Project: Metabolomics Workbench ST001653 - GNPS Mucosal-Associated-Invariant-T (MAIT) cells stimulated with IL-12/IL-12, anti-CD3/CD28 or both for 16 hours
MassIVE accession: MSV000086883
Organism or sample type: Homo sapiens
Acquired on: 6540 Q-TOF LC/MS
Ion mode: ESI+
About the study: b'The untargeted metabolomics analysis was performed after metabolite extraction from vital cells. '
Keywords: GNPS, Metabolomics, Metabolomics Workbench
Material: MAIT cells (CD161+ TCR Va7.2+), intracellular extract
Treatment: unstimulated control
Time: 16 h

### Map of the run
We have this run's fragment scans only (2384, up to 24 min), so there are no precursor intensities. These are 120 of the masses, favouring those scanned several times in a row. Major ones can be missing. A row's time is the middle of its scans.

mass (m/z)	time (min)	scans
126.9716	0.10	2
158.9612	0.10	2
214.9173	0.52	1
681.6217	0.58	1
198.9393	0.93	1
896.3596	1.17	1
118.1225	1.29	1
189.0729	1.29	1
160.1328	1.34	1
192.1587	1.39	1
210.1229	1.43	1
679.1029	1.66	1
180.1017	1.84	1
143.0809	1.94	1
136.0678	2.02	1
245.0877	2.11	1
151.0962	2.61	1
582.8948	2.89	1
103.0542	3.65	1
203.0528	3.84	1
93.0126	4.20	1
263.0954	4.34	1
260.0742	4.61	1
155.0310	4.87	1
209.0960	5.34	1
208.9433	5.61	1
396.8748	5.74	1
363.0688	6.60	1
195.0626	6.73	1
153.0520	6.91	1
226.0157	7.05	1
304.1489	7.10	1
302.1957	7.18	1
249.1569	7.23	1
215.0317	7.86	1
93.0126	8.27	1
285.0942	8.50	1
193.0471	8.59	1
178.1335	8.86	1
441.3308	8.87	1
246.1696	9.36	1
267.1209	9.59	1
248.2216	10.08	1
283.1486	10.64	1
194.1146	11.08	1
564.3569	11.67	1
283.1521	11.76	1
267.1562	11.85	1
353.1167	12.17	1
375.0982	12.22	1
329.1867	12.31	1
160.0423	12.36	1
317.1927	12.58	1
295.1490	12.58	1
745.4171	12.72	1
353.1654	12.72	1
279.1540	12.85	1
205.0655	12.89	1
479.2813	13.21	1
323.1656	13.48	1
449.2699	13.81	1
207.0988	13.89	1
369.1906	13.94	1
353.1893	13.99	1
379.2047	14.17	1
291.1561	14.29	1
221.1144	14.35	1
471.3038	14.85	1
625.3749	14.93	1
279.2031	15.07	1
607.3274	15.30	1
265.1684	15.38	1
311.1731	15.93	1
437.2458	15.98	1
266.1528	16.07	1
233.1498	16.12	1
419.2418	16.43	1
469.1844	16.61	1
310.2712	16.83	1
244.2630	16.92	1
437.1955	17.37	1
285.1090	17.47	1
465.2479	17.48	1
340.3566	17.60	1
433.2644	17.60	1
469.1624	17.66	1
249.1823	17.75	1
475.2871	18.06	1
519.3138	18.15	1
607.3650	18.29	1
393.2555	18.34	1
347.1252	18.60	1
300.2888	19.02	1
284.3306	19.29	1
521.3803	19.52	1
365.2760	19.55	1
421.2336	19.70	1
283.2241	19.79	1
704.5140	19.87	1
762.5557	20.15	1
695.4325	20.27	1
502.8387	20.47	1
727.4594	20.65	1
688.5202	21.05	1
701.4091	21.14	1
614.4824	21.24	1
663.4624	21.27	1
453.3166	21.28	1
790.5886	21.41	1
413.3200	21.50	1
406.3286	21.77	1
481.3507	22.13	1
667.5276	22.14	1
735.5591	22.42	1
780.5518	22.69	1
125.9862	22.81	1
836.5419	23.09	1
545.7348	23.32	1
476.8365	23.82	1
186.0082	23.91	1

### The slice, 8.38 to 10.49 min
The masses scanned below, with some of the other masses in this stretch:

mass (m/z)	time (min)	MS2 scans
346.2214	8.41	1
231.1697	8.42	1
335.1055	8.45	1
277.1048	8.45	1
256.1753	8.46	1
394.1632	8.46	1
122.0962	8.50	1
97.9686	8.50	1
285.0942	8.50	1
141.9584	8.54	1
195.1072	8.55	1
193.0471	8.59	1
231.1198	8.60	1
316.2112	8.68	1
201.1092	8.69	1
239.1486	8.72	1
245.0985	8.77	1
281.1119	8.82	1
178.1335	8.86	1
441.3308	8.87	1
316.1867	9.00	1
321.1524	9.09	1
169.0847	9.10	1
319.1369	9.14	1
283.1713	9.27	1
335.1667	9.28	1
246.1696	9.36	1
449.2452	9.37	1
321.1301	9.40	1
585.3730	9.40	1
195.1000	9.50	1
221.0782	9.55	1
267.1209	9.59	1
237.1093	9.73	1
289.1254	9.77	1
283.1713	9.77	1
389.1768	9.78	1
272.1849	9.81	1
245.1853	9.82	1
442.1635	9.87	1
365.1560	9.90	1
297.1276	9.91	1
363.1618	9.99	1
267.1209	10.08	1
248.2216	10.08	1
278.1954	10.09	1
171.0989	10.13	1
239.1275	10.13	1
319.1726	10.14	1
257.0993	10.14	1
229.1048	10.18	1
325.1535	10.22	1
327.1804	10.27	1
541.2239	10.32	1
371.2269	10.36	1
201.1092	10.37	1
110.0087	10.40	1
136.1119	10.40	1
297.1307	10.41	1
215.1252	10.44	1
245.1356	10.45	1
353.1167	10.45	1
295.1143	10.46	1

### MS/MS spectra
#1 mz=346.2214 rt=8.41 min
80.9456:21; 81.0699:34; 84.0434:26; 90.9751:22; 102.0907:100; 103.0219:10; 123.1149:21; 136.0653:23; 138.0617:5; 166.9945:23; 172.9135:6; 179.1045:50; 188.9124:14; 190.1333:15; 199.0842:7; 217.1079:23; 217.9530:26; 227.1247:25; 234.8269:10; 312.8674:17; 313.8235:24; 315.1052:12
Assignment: Tentative composition C17H32NO6+. This scan alone may not settle the call. Much of the strong signal is not assigned to this ion.

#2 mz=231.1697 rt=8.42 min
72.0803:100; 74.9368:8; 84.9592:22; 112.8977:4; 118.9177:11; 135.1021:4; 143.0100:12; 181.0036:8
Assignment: Tentative composition C11H23N2O3+. Estimated probability 0.65.
Candidates for C11H22N2O3 [M+H]+, with the chance of each:
  Valylleucine, CC(C)CC(NC(=O)C(N)C(C)C)C(=O)O, p=0.05
  NCCCCNC(=O)CCCCCC(=O)O (in silico), p=0.04
  ValylIsoleucine, CCC(C)C(NC(=O)C(N)C(C)C)C(=O)O, p=0.04
  none of these, p=0.87
Assigned peaks:
  72.0803 C4H10N+
  135.1021 C6H15O3+ (C5H8N2 lost)

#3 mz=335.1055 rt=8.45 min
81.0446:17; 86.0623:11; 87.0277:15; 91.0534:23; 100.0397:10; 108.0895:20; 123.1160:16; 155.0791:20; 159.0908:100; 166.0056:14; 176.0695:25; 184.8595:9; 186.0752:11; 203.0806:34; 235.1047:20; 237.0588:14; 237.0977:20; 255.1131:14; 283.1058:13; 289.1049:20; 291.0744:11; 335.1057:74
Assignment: Tentative composition C16H19N2O4S+. Estimated probability 0.58.
Candidates for C16H18N2O4S [M+H]+, with the chance of each:
  benzylpenillic acid, CC1(C)SC2C(C(=O)O)N=C(Cc3ccccc3)N2C1C(=O)O, p=0.19
  Penicillin G, CC1(C)SC2C(NC(=O)Cc3ccccc3)C(=O)N2C1C(=O)O, p=0.16
  benzylpenicillenic acid, CC(C)(S)C(NC=C1N=C(Cc2ccccc2)OC1=O)C(=O)O, p=0.15
  none of these, p=0.50
Assigned peaks:
  81.0446 C4H5N2+
  91.0534 C7H7+
  100.0397 C4H6NO2+
  123.1160 C9H15+
  159.0908 C10H11N2+
  176.0695 C10H10NO2+
  186.0752 C8H12NO4+
  203.0806 C11H11N2O2+
  237.0588 C12H13O3S+ (C4H6N2O lost)
  255.1131 C15H15N2O2+ (CH4O2S lost)
  283.1058 C16H15N2O3+
  335.1057 C16H19N2O4S+ (precursor)

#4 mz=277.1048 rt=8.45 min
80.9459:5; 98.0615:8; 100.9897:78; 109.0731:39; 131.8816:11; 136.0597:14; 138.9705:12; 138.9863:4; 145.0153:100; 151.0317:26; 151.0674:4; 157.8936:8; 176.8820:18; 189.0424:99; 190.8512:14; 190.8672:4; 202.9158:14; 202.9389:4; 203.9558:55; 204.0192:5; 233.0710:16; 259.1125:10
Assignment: Tentative composition C10H22KO6+. This ion alone may not settle the call. Much of the strong signal is not assigned to this ion.

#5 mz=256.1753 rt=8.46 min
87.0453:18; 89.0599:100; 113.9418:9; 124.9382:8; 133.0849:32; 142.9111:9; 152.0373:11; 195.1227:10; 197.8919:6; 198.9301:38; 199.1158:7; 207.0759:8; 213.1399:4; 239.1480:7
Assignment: [M+NH4]+ of C10H22O6; best candidate, uncertain: pentaethylene glycol, OCCOCCOCCOCCOCCO. Estimated probability 0.57.
Candidates for C10H22O6 [M+NH4]+, with the chance of each:
  pentaethylene glycol, OCCOCCOCCOCCOCCO, p=0.57
  none of these, p=0.43
Assigned peaks:
  89.0599 C4H9O2+
  133.0849 C6H13O3+
  195.1227 C8H19O5+ (C2H7NO lost)
  239.1480 C10H23O6+ (NH3 lost)

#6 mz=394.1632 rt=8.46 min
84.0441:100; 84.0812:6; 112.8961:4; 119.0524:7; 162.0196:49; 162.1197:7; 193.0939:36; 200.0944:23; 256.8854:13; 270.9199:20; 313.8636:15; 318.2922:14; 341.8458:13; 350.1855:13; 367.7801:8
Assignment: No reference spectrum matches. Formula: undetermined. Low-mass fragments fit 84.0812 C5H10N+, 84.0441 C4H6NO+. Possible markers: 84.0441 (glutamate or glutamine fragment).

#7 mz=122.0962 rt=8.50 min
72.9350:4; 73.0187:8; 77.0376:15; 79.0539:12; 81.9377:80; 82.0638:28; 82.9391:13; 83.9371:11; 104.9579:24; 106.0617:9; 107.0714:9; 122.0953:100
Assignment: Tentative composition C8H12N+.

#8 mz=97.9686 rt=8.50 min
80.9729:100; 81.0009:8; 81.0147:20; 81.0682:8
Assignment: Likely inorganic or metal-containing ion. This scan alone may not settle the call. Estimated probability 0.77.

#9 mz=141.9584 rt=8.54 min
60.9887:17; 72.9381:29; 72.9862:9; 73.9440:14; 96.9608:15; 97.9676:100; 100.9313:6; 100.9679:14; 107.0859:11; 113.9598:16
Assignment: Likely inorganic or metal-containing ion. Estimated probability 0.80.

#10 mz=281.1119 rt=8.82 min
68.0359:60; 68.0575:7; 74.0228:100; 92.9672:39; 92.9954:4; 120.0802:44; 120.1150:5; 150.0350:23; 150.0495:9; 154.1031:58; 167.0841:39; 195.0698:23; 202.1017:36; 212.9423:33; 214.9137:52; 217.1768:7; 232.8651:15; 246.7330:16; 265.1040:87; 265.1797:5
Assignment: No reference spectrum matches. Formula: undetermined. Low-mass fragments fit 120.0802 C8H10N+, 74.0228 C2H4NO2+. Possible markers: 120.0802 (phenylalanine immonium).

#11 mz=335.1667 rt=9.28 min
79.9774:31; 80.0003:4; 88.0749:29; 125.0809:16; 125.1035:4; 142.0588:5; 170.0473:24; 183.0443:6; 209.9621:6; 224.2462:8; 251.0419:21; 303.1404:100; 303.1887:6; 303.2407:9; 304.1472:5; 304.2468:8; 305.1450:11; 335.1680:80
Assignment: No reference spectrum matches. Formula: undetermined. Neutral losses: CH4O to 303.1404. Low-mass fragments fit 88.0749 C4H10NO+.

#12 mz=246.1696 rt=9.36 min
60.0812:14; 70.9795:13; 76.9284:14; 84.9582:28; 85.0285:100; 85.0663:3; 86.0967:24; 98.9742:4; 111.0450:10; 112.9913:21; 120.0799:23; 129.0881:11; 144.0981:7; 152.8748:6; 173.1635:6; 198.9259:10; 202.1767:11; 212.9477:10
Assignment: Ion formula C12H24NO4+; adduct and structure open. Estimated probability 1.00.
Assigned peaks:
  60.0812 C3H10N+
  85.0285 C4H5O2+
  86.0967 C5H12N+
  120.0799 C8H10N+

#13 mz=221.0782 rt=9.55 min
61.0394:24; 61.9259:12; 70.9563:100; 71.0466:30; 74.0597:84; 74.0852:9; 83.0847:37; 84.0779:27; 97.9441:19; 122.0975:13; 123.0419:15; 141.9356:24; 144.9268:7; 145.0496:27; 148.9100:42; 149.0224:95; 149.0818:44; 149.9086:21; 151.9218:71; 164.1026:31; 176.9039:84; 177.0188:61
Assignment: Tentative composition C10H14NaO4+. Much of the strong signal is not assigned to this ion.

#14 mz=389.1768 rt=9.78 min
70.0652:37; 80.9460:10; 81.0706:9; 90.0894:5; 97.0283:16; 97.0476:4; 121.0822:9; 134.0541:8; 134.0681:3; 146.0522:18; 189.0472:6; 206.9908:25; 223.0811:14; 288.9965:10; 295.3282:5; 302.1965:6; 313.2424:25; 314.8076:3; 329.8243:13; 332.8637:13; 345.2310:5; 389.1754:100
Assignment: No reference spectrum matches. Formula: undetermined. Low-mass fragments fit 81.0706 C6H9+, 70.0652 C4H8N+. Possible markers: 70.0652 (proline immonium).

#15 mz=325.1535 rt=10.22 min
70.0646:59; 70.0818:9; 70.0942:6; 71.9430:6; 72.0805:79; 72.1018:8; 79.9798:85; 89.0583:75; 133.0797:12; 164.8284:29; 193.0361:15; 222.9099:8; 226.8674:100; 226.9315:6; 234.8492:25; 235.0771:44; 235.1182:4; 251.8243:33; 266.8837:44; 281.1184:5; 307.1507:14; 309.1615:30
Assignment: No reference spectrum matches. Formula: undetermined. Low-mass fragments fit 72.0805 C4H10N+, 70.0646 C4H8N+. Possible markers: 70.0646 (proline immonium).

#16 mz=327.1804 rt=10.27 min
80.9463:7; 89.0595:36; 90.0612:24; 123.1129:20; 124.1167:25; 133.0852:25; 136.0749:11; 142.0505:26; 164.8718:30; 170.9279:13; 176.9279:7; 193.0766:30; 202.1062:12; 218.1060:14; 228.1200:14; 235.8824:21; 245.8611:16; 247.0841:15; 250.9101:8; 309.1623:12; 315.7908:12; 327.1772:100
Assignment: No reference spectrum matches. Formula: undetermined. Low-mass fragments fit 89.0595 C4H9O2+. Possible markers: 89.0595 (polyethylene glycol unit).

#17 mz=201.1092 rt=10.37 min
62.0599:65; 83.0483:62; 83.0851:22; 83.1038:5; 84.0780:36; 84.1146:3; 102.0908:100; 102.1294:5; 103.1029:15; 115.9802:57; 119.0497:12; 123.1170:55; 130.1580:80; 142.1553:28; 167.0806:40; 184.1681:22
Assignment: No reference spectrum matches. Formula: undetermined. Low-mass fragments fit 62.0599 C2H8NO+.

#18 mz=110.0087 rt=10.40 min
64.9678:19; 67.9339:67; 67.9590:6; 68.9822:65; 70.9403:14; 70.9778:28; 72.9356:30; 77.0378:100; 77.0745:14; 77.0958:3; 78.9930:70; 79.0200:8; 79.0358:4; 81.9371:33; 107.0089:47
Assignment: Likely inorganic or metal-containing ion. This scan alone may not settle the call. Estimated probability 0.77.

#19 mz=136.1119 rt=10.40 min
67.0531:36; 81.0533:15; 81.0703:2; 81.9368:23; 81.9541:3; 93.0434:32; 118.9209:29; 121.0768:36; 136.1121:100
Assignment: Tentative composition C9H14N+.

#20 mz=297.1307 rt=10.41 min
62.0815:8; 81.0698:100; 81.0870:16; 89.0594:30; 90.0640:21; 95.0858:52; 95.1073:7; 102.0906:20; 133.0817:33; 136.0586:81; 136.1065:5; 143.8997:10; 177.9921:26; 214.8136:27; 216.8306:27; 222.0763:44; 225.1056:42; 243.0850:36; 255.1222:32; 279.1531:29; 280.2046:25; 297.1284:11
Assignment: Tentative composition C13H22NaO6+. This spectrum alone may not be enough to confirm it. Much of the strong signal is not assigned to this ion.

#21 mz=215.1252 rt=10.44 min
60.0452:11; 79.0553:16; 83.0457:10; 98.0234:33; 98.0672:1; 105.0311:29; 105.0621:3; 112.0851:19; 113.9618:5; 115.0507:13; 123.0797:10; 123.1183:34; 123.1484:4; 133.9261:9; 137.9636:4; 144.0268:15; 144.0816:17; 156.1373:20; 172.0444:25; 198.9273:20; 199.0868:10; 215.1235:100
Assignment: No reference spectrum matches. Formula: undetermined.

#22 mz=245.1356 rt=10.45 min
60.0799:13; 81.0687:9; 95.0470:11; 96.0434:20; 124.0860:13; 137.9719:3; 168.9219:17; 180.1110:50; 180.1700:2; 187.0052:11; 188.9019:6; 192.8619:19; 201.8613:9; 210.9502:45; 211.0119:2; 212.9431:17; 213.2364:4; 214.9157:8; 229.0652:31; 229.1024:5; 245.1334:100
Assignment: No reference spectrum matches. Formula: undetermined. Low-mass fragments fit 124.0860 C6H10N3+, 60.0799 C3H10N+.

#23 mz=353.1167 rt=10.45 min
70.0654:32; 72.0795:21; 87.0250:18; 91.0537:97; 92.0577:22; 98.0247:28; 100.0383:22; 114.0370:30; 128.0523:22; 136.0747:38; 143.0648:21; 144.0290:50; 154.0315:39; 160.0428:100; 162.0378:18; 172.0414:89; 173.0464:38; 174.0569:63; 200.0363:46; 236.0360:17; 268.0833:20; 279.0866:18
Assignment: Ion C16H21N2O5S+, likely [M+H]+ of C16H20N2O5S; structure open. Estimated probability 0.95. Likely class: Carboxylic acids and derivatives.
Candidates for C16H20N2O5S [M+H]+, with the chance of each:
  Benzylpenicilloic acid, CC1(C)SC(C(NC(=O)Cc2ccccc2)C(=O)O)NC1C(=O)O, p=0.33
  CC1(C)C(C(=O)O)N2C(=O)C(NC(=O)Cc3ccccc3)C2[SH]1O, p=0.14
  none of these, p=0.53
Assigned peaks:
  70.0654 C4H8N+
  91.0537 C7H7+
  100.0383 C4H6NO2+
  114.0370 C5H8NS+
  128.0523 C6H10NS+
  136.0747 C8H10NO+
  144.0290 C5H6NO4+
  154.0315 C7H8NOS+
  160.0428 C6H10NO2S+
  162.0378 C9H8NS+
  200.0363 C8H10NO3S+
  236.0360 C11H10NO3S+
  268.0833 C15H12N2O3+•

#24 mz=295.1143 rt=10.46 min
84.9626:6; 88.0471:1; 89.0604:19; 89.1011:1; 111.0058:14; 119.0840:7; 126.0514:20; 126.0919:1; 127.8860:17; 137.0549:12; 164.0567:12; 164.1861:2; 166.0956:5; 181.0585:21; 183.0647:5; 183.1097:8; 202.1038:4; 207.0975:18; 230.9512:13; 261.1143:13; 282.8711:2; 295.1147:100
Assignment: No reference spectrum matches. Formula: undetermined. Low-mass fragments fit 89.0604 C4H9O2+. Possible markers: 89.0604 (polyethylene glycol unit).

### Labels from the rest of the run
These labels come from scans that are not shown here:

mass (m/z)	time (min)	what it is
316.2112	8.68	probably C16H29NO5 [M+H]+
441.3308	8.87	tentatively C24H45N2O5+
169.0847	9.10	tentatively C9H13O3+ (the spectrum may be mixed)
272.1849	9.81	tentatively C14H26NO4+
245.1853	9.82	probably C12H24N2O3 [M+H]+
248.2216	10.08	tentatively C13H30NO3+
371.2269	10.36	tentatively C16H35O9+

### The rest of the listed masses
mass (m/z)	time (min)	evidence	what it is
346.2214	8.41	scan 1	tentatively C17H32NO6+ (the spectrum may be mixed)
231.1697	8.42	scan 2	tentatively C11H23N2O3+
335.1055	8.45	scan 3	tentatively C16H19N2O4S+
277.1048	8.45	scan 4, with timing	probably [M+K]+ of the molecule that gives 256.1753 (tentatively pentaethylene glycol), usually a lab contaminant
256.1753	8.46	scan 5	tentatively pentaethylene glycol, C10H22O6 [M+NH4]+, usually a lab contaminant
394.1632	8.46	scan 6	unknown
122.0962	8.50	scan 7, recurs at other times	tentatively C8H12N+ (perhaps background, or a peak's tail)
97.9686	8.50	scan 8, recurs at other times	probably an inorganic or metal-containing ion (perhaps background, or a peak's tail)
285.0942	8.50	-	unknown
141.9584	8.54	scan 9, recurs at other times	probably an inorganic or metal-containing ion (perhaps background, or a peak's tail)
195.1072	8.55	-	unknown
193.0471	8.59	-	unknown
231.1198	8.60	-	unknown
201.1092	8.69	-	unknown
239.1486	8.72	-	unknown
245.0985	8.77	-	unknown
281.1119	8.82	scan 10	unknown
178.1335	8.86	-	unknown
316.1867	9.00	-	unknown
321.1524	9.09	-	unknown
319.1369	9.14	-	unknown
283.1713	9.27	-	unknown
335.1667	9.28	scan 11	unknown
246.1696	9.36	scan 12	C12H24NO4+
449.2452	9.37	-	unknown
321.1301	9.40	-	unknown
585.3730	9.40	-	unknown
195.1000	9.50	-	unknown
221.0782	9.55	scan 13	tentatively C10H14NaO4+ (the spectrum may be mixed)
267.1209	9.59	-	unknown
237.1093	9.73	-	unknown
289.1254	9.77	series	probably a PEG-type polymer or detergent, one of a series 44.026 Da apart in neutral mass
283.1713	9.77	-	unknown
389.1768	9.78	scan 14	unknown
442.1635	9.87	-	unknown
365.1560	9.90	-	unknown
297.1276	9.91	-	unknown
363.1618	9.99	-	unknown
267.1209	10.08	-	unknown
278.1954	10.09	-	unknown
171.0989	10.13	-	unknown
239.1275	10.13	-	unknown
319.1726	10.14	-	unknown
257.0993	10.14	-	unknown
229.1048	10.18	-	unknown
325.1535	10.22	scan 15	unknown
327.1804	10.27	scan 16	unknown
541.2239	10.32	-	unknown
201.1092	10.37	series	probably a PEG-type polymer or detergent, one of a series 44.026 Da apart in neutral mass
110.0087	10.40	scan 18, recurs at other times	probably an inorganic or metal-containing ion (perhaps background, or a peak's tail)
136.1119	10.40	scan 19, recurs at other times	tentatively C9H14N+ (perhaps background, or a peak's tail)
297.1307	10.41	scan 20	tentatively C13H22NaO6+ (the spectrum may be mixed)
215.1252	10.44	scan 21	unknown
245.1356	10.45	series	probably a PEG-type polymer or detergent, one of a series 44.026 Da apart in neutral mass
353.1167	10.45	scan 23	probably C16H20N2O5S [M+H]+
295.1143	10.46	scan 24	unknown

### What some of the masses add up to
- At 8.46 min, 2 masses probably come from one molecule, tentatively pentaethylene glycol (C10H22O6), usually a lab contaminant: 256.1753 [M+NH4]+ and 277.1048 [M+K]+.